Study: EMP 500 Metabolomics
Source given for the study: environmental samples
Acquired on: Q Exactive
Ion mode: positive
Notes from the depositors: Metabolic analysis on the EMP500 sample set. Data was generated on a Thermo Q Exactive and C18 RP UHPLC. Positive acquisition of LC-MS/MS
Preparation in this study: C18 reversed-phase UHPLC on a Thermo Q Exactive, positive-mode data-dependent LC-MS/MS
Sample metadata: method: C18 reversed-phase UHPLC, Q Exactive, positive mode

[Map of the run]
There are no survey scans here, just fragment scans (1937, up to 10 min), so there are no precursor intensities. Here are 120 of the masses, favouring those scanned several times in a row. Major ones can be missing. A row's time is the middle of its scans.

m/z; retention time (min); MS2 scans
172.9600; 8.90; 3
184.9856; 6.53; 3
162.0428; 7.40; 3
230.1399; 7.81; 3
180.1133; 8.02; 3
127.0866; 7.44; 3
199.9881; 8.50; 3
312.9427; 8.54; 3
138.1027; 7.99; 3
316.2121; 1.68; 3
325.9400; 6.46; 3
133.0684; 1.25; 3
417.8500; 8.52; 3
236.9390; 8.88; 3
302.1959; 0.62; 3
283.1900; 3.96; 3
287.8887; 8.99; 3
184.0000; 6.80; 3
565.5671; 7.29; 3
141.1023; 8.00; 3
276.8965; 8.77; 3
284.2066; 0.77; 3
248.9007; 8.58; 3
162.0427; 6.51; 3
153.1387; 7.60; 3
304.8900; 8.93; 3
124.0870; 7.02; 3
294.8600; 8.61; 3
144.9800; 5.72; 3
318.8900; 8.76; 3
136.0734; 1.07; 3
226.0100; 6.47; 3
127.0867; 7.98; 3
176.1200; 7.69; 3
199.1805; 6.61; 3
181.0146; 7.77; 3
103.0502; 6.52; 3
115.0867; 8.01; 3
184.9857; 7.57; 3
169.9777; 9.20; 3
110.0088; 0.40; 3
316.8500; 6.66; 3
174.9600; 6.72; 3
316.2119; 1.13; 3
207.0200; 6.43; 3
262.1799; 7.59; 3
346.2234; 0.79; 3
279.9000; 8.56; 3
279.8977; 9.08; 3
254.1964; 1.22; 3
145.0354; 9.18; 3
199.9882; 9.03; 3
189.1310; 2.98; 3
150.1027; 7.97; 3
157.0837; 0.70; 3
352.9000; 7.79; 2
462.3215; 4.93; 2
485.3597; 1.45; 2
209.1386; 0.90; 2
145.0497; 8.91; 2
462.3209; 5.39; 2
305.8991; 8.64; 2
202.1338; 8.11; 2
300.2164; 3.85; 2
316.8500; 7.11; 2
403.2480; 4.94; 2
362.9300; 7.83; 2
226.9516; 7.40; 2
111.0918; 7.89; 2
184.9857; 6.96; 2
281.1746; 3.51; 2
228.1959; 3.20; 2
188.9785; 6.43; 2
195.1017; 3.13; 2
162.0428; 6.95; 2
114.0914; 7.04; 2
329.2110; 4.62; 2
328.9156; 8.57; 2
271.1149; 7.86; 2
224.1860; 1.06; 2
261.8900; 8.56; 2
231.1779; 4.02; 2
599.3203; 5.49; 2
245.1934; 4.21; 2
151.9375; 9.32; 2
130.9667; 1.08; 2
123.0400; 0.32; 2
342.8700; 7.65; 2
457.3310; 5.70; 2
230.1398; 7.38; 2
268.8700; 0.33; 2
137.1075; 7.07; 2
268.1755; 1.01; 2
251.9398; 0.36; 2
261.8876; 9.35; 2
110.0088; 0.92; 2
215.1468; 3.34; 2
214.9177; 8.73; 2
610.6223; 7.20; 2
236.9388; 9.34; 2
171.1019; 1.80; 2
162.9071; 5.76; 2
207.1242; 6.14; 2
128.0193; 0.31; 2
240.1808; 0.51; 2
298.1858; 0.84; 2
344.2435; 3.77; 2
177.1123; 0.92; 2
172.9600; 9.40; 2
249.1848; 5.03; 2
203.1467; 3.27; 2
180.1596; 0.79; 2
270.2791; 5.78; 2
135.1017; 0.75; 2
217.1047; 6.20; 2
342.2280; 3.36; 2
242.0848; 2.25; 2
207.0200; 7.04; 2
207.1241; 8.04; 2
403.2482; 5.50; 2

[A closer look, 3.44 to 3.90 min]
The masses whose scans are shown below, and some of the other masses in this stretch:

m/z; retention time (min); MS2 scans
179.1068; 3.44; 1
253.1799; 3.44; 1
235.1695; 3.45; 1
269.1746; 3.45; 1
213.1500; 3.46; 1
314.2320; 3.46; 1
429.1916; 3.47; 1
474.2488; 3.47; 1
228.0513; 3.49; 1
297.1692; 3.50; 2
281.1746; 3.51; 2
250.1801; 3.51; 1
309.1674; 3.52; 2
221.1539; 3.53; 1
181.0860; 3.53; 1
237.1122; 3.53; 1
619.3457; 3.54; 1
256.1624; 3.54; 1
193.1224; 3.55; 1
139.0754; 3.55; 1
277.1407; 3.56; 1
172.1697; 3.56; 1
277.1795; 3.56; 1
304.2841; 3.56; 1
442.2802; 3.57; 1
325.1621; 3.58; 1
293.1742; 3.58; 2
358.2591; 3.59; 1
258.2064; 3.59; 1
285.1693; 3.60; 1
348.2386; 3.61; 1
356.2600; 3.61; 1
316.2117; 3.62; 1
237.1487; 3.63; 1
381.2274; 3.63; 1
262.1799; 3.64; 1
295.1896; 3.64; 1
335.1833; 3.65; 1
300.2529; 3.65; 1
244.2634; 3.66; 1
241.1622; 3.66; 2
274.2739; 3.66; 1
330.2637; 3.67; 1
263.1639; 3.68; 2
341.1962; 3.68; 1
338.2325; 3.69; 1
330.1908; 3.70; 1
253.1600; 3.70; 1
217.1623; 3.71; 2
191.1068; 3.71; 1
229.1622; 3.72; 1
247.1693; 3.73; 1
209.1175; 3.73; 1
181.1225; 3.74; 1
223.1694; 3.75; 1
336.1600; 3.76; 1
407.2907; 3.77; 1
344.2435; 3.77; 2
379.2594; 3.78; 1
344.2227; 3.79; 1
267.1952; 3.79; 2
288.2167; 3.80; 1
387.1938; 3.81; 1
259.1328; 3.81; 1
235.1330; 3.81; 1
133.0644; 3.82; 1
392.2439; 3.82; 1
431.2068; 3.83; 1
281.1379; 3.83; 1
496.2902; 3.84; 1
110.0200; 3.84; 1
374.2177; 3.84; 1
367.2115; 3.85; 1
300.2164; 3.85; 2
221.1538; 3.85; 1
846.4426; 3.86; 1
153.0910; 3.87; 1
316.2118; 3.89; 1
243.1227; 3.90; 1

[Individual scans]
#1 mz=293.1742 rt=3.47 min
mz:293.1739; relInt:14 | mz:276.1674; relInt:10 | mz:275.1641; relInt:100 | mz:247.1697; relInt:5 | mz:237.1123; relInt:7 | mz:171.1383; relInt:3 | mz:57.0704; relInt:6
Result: Ion C17H25O4+, likely [M+H]+ of C17H24O4; structure open.
Peak assignments:
57.0704: C4H9+
237.1123: C13H17O4+ (C4H8 lost)
247.1697: C16H23O2+ (CH2O2 lost)
275.1641: C17H23O3+ (H2O lost)
293.1739: precursor

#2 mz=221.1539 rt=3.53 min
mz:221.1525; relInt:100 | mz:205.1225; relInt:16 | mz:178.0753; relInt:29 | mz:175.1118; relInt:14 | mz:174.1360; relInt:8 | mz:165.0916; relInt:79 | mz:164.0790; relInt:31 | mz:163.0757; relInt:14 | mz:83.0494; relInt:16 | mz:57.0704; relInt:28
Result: Ion C14H21O2+, likely [M+H]+ of C14H20O2; structure open.
Peak assignments:
57.0704: C4H9+
83.0494: C5H7O+
163.0757: C10H11O2+ (C4H10 lost)
165.0916: C10H13O2+ (C4H8 lost)
175.1118: C12H15O+ (C2H6O lost)
205.1225: C13H17O2+ (CH4 lost)
221.1525: precursor

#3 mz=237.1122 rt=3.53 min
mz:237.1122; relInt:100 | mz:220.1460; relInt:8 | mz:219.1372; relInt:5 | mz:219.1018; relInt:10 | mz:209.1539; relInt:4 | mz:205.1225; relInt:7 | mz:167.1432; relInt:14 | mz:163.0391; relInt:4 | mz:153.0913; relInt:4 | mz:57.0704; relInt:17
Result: Ion C13H17O4+, likely [M+H]+ of C13H16O4; structure open.
Peak assignments:
57.0704: C4H9+
153.0913: C9H13O2+ (C4H4O2 lost)
163.0391: C9H7O3+ (C4H10O lost)
219.1018: C13H15O3+ (H2O lost)
237.1122: precursor

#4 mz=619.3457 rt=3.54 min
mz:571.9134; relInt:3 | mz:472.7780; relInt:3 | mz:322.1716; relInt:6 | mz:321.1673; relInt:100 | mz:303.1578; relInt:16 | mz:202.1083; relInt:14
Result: The ion is C32H52NaO10+.
Peak assignments:
321.1673: C16H26NaO5+

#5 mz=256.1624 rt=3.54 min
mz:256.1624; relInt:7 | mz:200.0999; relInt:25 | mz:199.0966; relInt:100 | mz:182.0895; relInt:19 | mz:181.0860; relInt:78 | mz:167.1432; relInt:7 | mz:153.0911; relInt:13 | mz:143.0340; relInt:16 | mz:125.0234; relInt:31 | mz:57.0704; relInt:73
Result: Ion C14H23O4+, likely [M+H]+ of C14H22O4; structure open. What was isolated is the M+1 isotope of that ion.

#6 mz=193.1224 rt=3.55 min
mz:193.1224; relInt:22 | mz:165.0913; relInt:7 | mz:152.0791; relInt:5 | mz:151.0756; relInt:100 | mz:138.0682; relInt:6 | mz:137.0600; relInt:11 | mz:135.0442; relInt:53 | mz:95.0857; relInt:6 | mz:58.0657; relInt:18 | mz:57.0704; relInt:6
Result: The ion is C12H17O2+.
Peak assignments:
57.0704: C4H9+
95.0857: C7H11+ (C5H6O2 lost)
135.0442: C8H7O2+ (C4H10 lost)
137.0600: C8H9O2+ (C4H8 lost)
151.0756: C9H11O2+ (C3H6 lost)
165.0913: C10H13O2+ (C2H4 lost)
193.1224: precursor

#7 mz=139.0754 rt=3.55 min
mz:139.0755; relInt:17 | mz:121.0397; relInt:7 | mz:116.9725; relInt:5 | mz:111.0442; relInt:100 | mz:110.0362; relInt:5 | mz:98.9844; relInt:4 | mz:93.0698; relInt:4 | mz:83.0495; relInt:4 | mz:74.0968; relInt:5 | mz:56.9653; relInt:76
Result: Ion C8H11O2+, likely [M+H]+ of C8H10O2; structure open.
Peak assignments:
93.0698: C7H9+ (CH2O2 lost)
111.0442: C6H7O2+ (C2H4 lost)
139.0755: precursor
Ranked candidates for C8H10O2 [M+H]+:
4-Ethoxyphenol, CCOc1ccc(O)cc1: 38%
4-Ethylcatechol, CCc1ccc(O)c(O)c1: 8%
2-ethoxyphenol, CCOc1ccccc1O: 3%
something else: 51%

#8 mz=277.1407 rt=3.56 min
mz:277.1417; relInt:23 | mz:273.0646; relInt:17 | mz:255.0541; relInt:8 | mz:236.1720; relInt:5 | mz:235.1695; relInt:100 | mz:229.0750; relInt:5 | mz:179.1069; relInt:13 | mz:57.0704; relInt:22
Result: Tentative composition C14H22NaO4+. This scan alone may not settle the call.

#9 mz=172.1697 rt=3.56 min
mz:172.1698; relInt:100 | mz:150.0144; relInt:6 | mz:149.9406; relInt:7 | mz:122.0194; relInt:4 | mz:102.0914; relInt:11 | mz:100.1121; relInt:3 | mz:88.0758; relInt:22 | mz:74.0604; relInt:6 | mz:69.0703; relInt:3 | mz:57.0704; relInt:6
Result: [M+H]+ of C10H21NO, probably Decanamide, CCCCCCCCCC(N)=O.
Peak assignments:
57.0704: C4H9+
69.0703: C5H9+
74.0604: C3H8NO+ (C7H14 lost)
88.0758: C4H10NO+ (C6H12 lost)
100.1121: C6H14N+ (C4H8O lost)
102.0914: C5H12NO+ (C5H10 lost)
172.1698: precursor
Ranked candidates for C10H21NO [M+H]+:
Decanamide, CCCCCCCCCC(N)=O: 70%
something else: 30%

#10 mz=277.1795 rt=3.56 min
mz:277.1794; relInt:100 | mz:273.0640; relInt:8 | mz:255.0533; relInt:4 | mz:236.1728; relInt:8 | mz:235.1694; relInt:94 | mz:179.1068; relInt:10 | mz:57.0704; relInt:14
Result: [M+H]+ of C17H24O3; a weak lead is (2,6-ditert-butyl-4-formylphenyl) acetate, CC(=O)Oc1c(C(C)(C)C)cc(C=O)cc1C(C)(C)C or something close to it.
Peak assignments:
57.0704: C4H9+
179.1068: C11H15O2+ (C6H10O lost)
235.1694: C15H23O2+ (C2H2O lost)
277.1794: precursor
Ranked candidates for C17H24O3 [M+H]+:
(2,6-ditert-butyl-4-formylphenyl) acetate, CC(=O)Oc1c(C(C)(C)C)cc(C=O)cc1C(C)(C)C: 21%
(2,4-ditert-butyl-6-formylphenyl) acetate, CC(=O)Oc1c(C=O)cc(C(C)(C)C)cc1C(C)(C)C: 5%
(3,6-ditert-butyl-2-formylphenyl) acetate, CC(=O)Oc1c(C(C)(C)C)ccc(C(C)(C)C)c1C=O: 3%
CC(=O)OC=C1C=C(C(C)(C)C)C(=O)C(C(C)(C)C)=C1: 3%
something else: 68%

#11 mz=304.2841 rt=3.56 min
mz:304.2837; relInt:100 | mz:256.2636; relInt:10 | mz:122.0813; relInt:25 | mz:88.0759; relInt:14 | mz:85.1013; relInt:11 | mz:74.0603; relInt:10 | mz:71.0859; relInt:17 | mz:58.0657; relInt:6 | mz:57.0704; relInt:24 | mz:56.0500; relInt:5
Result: Ion C17H38NO3+, likely [M+H]+ of C17H37NO3; structure open.
Peak assignments:
56.0500: C3H6N+
57.0704: C4H9+
58.0657: C3H8N+
71.0859: C5H11+
74.0603: C3H8NO+
85.1013: C6H13+
88.0759: C4H10NO+
122.0813: C4H12NO3+
256.2636: C16H34NO+ (CH4O2 lost)
304.2837: precursor
Ranked candidates for C17H37NO3 [M+H]+:
N,N-bis(2-hydroxyethyl)tridecan-1-amine oxide, CCCCCCCCCCCCC[N+]([O-])(CCO)CCO: 49%
something else: 51%

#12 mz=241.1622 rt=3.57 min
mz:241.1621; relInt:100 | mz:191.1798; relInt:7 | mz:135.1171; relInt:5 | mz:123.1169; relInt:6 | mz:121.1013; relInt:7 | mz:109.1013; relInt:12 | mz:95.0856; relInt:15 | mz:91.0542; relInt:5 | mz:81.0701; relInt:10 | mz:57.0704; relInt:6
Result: Ion C14H25OS+, likely [M+H]+ of C14H24OS; structure open.
Peak assignments:
57.0704: C4H9+
81.0701: C6H9+
91.0542: C7H7+
95.0856: C7H11+
109.1013: C8H13+
121.1013: C9H13+
123.1169: C9H15+
135.1171: C10H15+
191.1798: C14H23+ (H2OS lost)
241.1621: precursor

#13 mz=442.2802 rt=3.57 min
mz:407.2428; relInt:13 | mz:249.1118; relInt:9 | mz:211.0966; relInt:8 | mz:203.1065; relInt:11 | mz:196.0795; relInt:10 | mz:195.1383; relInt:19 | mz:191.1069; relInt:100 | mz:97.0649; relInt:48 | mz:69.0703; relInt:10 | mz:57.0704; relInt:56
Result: Ion C23H40NO7+, likely [M+NH4]+ of C23H36O7; structure open. This scan alone may not settle the call.
Peak assignments:
57.0704: C4H9+
69.0703: C5H9+
97.0649: C6H9O+
191.1069: C12H15O2+
195.1383: C12H19O2+
203.1065: C13H15O2+
211.0966: C11H15O4+
407.2428: C23H35O6+ (H2O + NH3 lost)

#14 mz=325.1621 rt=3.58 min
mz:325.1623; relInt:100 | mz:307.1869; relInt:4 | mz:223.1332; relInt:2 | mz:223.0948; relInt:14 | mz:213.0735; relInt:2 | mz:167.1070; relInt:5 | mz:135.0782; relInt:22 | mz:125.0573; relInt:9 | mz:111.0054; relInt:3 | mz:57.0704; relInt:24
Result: Ion C15H26NaO6+, likely [M+Na]+ of C15H26O6; structure open.
Peak assignments:
57.0704: C4H9+
111.0054: C3H4NaO3+
125.0573: C5H10NaO2+
135.0782: C7H12NaO+
167.1070: C10H15O2+
213.0735: C8H14NaO5+
223.0948: C10H16NaO4+
223.1332: C13H19O3+
325.1623: precursor

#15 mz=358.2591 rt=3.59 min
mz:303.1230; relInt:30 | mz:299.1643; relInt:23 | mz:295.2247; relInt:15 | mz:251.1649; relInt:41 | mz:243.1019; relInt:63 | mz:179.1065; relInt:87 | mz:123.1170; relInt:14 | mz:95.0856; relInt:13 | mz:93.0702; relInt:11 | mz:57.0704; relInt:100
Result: Tentative composition C19H36NO5+.
Peak assignments:
57.0704: C4H9+
93.0702: C7H9+
95.0856: C7H11+
123.1170: C9H15+
179.1065: C11H15O2+

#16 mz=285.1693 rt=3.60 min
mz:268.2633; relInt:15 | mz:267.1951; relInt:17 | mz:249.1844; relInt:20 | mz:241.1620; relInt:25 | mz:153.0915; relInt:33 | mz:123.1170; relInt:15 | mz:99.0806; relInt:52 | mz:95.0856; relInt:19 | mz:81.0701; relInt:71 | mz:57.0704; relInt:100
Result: Ion C15H25O5+, likely [M+H]+ of C15H24O5; structure open.
Peak assignments:
57.0704: C4H9+
81.0701: C6H9+
95.0856: C7H11+
99.0806: C6H11O+
123.1170: C9H15+
153.0915: C9H13O2+

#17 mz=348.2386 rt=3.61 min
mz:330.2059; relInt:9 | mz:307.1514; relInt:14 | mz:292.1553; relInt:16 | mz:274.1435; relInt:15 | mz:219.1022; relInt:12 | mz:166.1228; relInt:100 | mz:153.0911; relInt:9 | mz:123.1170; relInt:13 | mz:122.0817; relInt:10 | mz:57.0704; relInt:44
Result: Tentative composition C17H34NO6+. This scan alone may not settle the call.
Peak assignments:
57.0704: C4H9+
123.1170: C9H15+
153.0911: C9H13O2+
166.1228: C10H16NO+

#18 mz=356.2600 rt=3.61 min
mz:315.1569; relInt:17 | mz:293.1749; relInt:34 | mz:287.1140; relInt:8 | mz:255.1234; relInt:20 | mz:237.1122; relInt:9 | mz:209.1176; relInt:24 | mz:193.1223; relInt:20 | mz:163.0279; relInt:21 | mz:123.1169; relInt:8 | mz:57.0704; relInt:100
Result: Low-mass fragments fit 123.1169 C9H15+, 57.0704 C4H9+.

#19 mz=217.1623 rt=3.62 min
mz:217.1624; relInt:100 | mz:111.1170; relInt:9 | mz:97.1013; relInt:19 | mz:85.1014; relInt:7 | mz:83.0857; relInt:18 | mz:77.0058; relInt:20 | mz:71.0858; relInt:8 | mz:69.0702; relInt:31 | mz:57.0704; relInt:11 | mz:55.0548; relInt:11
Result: Ion C12H25OS+, likely [M+H]+ of C12H24OS; structure open.
Peak assignments:
55.0548: C4H7+
57.0704: C4H9+
69.0702: C5H9+
71.0858: C5H11+
77.0058: C2H5OS+
83.0857: C6H11+
85.1014: C6H13+
97.1013: C7H13+
111.1170: C8H15+
217.1624: precursor
Ranked candidates for C12H24OS [M+H]+:
CCCCCCCCCCCC=S=O (in silico): 10%
something else: 90%

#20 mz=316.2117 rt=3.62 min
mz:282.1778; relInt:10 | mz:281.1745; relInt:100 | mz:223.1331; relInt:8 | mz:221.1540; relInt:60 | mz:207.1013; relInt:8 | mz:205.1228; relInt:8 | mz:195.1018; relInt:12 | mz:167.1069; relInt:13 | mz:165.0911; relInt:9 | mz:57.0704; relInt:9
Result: Ion C16H30NO5+, likely [M+NH4]+ of C16H26O5; structure open.
Peak assignments:
57.0704: C4H9+
165.0911: C10H13O2+
167.1069: C10H15O2+
205.1228: C13H17O2+
221.1540: C14H21O2+
223.1331: C13H19O3+
281.1745: C16H25O4+ (H2O + NH3 lost)

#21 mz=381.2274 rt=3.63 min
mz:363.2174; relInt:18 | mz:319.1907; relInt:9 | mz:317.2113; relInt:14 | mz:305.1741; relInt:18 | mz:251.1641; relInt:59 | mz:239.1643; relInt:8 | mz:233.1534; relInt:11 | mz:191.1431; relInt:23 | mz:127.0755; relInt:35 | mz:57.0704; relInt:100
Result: Tentative composition C21H33O6+.
Peak assignments:
57.0704: C4H9+
127.0755: C7H11O2+
191.1431: C13H19O+
233.1534: C15H21O2+
239.1643: C14H23O3+
251.1641: C15H23O3+
305.1741: C18H25O4+ (C3H8O2 lost)
317.2113: C20H29O3+ (CH2O2 + H2O lost)
319.1907: C19H27O4+ (C2H6O2 lost)
363.2174: C21H31O5+ (H2O lost)

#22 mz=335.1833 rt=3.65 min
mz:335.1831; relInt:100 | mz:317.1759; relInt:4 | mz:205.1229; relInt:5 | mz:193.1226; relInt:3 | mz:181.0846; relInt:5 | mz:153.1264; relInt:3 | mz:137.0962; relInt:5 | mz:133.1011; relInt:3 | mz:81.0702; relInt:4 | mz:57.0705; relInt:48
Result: Ion C17H28NaO5+, likely [M+Na]+ of C17H28O5; structure open. This scan alone may not settle the call.
Peak assignments:
57.0705: C4H9+
81.0702: C6H9+
133.1011: C10H13+
137.0962: C9H13O+
181.0846: C8H14NaO3+
193.1226: C12H17O2+
205.1229: C13H17O2+
335.1831: precursor

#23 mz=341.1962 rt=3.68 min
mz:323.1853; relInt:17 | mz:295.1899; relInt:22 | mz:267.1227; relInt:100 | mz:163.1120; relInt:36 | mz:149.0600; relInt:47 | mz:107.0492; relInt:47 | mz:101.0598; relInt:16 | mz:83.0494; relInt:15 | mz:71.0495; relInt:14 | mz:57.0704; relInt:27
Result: The ion is C18H29O6+.
Peak assignments:
57.0704: C4H9+
71.0495: C4H7O+
83.0494: C5H7O+
101.0598: C5H9O2+
107.0492: C7H7O+
149.0600: C9H9O2+
163.1120: C11H15O+
267.1227: C14H19O5+ (C4H10O lost)
295.1899: C17H27O4+ (CH2O2 lost)
323.1853: C18H27O5+ (H2O lost)

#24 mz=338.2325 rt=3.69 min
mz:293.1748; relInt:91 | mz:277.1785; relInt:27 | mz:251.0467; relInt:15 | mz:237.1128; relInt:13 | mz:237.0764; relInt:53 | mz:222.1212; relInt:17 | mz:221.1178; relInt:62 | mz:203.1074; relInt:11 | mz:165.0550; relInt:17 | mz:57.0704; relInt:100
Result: The ion is C19H32NO4+.
Peak assignments:
57.0704: C4H9+
165.0550: C9H9O3+
221.1178: C13H17O3+
237.1128: C13H17O4+
293.1748: C17H25O4+ (C2H7N lost)

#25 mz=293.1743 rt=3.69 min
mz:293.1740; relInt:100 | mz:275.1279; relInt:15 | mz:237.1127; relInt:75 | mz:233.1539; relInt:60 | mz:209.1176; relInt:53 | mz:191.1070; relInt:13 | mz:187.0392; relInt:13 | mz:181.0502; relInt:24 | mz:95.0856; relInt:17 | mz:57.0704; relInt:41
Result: Ion C17H25O4+, likely [M+H]+ of C17H24O4; structure open.
Peak assignments:
57.0704: C4H9+
95.0856: C7H11+
181.0502: C9H9O4+
191.1070: C12H15O2+
209.1176: C12H17O3+ (C5H8O lost)
233.1539: C15H21O2+ (C2H4O2 lost)
237.1127: C13H17O4+ (C4H8 lost)
293.1740: precursor

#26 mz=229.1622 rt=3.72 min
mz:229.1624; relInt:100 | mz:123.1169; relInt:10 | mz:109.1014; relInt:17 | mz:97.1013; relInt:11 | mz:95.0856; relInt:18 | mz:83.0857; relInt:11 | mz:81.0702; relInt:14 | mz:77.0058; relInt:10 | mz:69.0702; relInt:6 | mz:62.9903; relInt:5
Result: Ion C13H25OS+, likely [M+H]+ of C13H24OS; structure open.
Peak assignments:
62.9903: CH3OS+
69.0702: C5H9+
77.0058: C2H5OS+
81.0702: C6H9+
83.0857: C6H11+
95.0856: C7H11+
97.1013: C7H13+
109.1014: C8H13+
123.1169: C9H15+
229.1624: precursor

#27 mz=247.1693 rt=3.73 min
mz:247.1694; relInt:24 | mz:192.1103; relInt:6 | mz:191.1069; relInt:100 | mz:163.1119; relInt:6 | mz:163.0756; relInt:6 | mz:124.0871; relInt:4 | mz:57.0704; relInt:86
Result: Tentative composition C16H23O2+.
Peak assignments:
57.0704: C4H9+
163.0756: C10H11O2+ (C6H12 lost)
163.1119: C11H15O+ (C5H8O lost)
191.1069: C12H15O2+ (C4H8 lost)
247.1694: precursor

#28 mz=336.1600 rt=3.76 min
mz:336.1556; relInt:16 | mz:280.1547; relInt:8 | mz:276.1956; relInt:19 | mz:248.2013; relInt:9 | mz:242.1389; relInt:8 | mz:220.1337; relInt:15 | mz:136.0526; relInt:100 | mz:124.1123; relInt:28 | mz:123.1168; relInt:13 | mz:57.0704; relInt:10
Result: Low-mass fragments fit 124.1123 C8H14N+, 123.1168 C9H15+, 57.0704 C4H9+.

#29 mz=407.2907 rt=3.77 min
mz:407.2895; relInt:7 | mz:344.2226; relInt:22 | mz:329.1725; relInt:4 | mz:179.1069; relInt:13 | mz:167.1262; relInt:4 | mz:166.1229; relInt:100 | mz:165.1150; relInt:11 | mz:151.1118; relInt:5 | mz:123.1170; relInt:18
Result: Tentative composition C23H39N2O4+. Another ion of the same compound would help confirm this.
Peak assignments:
123.1170: C9H15+
151.1118: C10H15O+
165.1150: C10H15NO+•
166.1229: C10H16NO+
179.1069: C11H15O2+
344.2226: C21H30NO3+
407.2895: precursor

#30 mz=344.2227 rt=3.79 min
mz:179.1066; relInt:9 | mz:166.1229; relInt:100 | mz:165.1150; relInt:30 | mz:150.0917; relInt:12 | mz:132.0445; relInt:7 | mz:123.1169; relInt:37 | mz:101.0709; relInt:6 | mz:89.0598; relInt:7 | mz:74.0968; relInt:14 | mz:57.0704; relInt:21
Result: Tentative composition C21H30NO3+.
Peak assignments:
57.0704: C4H9+
74.0968: C4H12N+
123.1169: C9H15+
132.0445: C8H6NO+
150.0917: C9H12NO+
165.1150: C10H15NO+•
166.1229: C10H16NO+
179.1066: C11H15O2+
Ranked candidates for C21H29NO3 [M+H]+:
CCCCOc1ccc(NC(=O)C23CCC(C)(C(=O)C2)C3(C)C)cc1: 13%
C=C1CCCC2C1(C)CCC(C)C2(C)CC1=C(O)C(N)=CC(=O)C1=O: 4%
something else: 83%

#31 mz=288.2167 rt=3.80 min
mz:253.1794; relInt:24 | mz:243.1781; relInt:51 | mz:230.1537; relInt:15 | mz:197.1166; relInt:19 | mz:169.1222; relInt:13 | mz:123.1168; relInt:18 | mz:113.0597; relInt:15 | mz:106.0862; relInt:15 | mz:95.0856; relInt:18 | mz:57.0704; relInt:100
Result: Ion C15H30NO4+, likely [M+NH4]+ of C15H26O4; structure open.
Peak assignments:
57.0704: C4H9+
95.0856: C7H11+
113.0597: C6H9O2+
123.1168: C9H15+
169.1222: C10H17O2+
253.1794: C15H25O3+ (H2O + NH3 lost)

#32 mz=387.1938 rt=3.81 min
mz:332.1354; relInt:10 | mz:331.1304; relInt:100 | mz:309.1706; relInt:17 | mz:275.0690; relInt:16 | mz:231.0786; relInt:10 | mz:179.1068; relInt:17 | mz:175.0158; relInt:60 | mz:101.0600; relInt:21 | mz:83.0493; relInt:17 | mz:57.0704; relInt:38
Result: Tentative composition C21H27N2O5+.
Peak assignments:
57.0704: C4H9+
83.0493: C5H7O+
101.0600: C5H9O2+
179.1068: C11H15O2+
309.1706: C17H25O5+ (C4H2N2 lost)
331.1304: C17H19N2O5+ (C4H8 lost)

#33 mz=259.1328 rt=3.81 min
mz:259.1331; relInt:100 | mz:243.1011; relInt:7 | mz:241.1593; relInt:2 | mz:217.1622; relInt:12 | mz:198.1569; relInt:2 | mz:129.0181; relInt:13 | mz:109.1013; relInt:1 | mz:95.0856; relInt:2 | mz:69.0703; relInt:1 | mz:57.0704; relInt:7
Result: Low-mass fragments fit 109.1013 C8H13+, 95.0856 C7H11+, 69.0703 C5H9+, 57.0704 C4H9+.

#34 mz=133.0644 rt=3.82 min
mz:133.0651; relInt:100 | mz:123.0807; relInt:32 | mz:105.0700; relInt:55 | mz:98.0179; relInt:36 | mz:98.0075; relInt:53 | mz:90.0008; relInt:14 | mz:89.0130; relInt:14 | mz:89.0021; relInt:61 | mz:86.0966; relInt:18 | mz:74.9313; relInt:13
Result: Losses from the precursor: CO to 105.0700. Low-mass fragments fit 105.0700 C8H9+, 86.0966 C5H12N+. Commonly read as 86.0966 (leucine or isoleucine immonium), though other structures fit.

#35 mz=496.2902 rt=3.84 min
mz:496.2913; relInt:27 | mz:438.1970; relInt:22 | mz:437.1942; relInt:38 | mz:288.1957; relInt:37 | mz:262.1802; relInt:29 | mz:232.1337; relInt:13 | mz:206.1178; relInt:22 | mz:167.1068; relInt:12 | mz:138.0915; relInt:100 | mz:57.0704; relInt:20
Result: Low-mass fragments fit 57.0704 C4H9+.

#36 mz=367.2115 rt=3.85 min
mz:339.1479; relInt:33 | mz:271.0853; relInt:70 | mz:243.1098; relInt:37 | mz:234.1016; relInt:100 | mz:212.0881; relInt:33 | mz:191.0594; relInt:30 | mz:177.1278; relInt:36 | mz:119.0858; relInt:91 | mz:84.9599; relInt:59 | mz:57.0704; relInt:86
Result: Tentative composition C20H31O6+. Much of the strong signal is not assigned to this ion.

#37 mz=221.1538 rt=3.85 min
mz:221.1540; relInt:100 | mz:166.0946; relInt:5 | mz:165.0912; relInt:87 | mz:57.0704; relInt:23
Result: Ion C14H21O2+, likely [M+H]+ of C14H20O2; structure open.
Peak assignments:
57.0704: C4H9+
165.0912: C10H13O2+ (C4H8 lost)
221.1540: precursor
Ranked candidates for C14H20O2 [M+H]+:
2,6-Di-tert-butyl-1,4-benzoquinone, CC(C)(C)C1=CC(=O)C=C(C(C)(C)C)C1=O: 16%
1-(3-tert-butyl-4-hydroxy-5-methylphenyl)propan-2-one, CC(=O)Cc1cc(C)c(O)c(C(C)(C)C)c1: 7%
CC(C)(C)C1=CC(=O)C(C(C)(C)C)=CC1=O: 4%
2,2,5,7,8-Pentamethyl-6-chromanol, Cc1c(C)c2c(c(C)c1O)CCC(C)(C)O2: 4%
something else: 69%

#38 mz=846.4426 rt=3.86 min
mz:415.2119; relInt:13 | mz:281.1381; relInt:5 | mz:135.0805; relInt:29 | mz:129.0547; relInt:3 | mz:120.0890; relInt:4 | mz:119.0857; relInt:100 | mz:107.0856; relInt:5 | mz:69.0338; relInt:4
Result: Tentative composition C48H64NO12+. Another ion of the same compound would help confirm this.
Peak assignments:
69.0338: C4H5O+
107.0856: C8H11+
119.0857: C9H11+
135.0805: C9H11O+
281.1381: C15H21O5+
415.2119: C24H31O6+

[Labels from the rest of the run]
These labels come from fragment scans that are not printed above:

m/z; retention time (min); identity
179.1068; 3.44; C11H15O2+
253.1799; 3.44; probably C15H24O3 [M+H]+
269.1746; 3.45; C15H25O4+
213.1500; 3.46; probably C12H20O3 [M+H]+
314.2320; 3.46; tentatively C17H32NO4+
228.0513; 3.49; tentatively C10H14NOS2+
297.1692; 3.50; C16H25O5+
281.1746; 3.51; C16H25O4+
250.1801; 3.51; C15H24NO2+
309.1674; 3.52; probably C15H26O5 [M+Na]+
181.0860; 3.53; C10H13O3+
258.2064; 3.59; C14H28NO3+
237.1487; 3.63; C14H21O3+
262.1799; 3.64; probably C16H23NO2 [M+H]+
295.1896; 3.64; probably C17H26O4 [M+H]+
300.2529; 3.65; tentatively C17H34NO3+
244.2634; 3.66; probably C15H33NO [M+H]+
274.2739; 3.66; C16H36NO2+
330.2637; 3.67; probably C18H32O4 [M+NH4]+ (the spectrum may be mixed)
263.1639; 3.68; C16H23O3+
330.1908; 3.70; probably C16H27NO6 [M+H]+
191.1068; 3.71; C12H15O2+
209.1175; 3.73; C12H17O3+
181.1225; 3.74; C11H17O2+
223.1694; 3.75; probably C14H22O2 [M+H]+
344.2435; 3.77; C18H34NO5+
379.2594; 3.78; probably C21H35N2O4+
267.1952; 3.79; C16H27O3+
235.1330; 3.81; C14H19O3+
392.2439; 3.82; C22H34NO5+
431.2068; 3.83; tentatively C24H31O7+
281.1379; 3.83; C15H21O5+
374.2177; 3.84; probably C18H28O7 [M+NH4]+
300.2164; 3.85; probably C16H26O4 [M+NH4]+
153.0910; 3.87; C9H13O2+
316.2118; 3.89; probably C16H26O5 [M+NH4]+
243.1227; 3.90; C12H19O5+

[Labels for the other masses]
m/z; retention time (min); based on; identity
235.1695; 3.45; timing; probably [M+H-H2O]+ of the molecule that gives 253.1799 (C15H24O3)
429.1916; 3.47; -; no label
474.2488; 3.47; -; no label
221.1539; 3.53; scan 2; probably C14H20O2 [M+H]+
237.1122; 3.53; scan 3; probably C13H16O4 [M+H]+
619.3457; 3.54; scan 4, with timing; probably [2M+Na]+ of the molecule that gives 316.2117 (C16H26O5)
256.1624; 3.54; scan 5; perhaps an isotope peak of C14H23O4+
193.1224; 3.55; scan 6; C12H17O2+
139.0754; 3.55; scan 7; probably C8H10O2 [M+H]+
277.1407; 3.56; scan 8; tentatively C14H22NaO4+
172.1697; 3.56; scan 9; likely Decanamide, C10H21NO [M+H]+
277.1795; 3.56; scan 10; tentatively (2,6-ditert-butyl-4-formylphenyl) acetate or an isomer, C17H24O3 [M+H]+, usually a lab contaminant
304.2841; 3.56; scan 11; probably C17H37NO3 [M+H]+
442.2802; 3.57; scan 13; probably C23H36O7 [M+NH4]+
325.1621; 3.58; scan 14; probably C15H26O6 [M+Na]+
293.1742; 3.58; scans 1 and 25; probably C17H24O4 [M+H]+
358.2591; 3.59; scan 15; tentatively C19H36NO5+
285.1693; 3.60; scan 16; probably C15H24O5 [M+H]+
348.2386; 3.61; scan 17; tentatively C17H34NO6+
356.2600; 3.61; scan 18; no label
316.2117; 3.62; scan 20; probably C16H26O5 [M+NH4]+
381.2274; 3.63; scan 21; tentatively C21H33O6+
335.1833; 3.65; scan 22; probably C17H28O5 [M+Na]+
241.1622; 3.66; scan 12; probably C14H24OS [M+H]+
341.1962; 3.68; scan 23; C18H29O6+
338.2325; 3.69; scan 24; C19H32NO4+
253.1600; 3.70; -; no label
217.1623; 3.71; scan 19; probably C12H24OS [M+H]+
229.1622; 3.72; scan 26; probably C13H24OS [M+H]+
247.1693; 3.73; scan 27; tentatively C16H23O2+
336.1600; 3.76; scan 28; no label
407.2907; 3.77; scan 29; tentatively C23H39N2O4+
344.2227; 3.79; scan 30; tentatively C21H30NO3+
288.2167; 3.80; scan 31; probably C15H26O4 [M+NH4]+
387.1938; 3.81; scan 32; tentatively C21H27N2O5+
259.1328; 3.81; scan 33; no label
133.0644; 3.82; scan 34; no label
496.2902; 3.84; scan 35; no label
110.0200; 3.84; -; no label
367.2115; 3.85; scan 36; tentatively C20H31O6+ (the spectrum may be mixed)
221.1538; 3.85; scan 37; probably C14H20O2 [M+H]+
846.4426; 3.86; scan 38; tentatively C48H64NO12+

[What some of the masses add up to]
- At 3.44 min, 2 masses probably come from one molecule, C15H24O3: 253.1799 [M+H]+ and 235.1695 [M+H-H2O]+.
- At 3.62 min, 2 masses probably come from one molecule, C16H26O5: 316.2117 [M+NH4]+ and 619.3457 [2M+Na]+.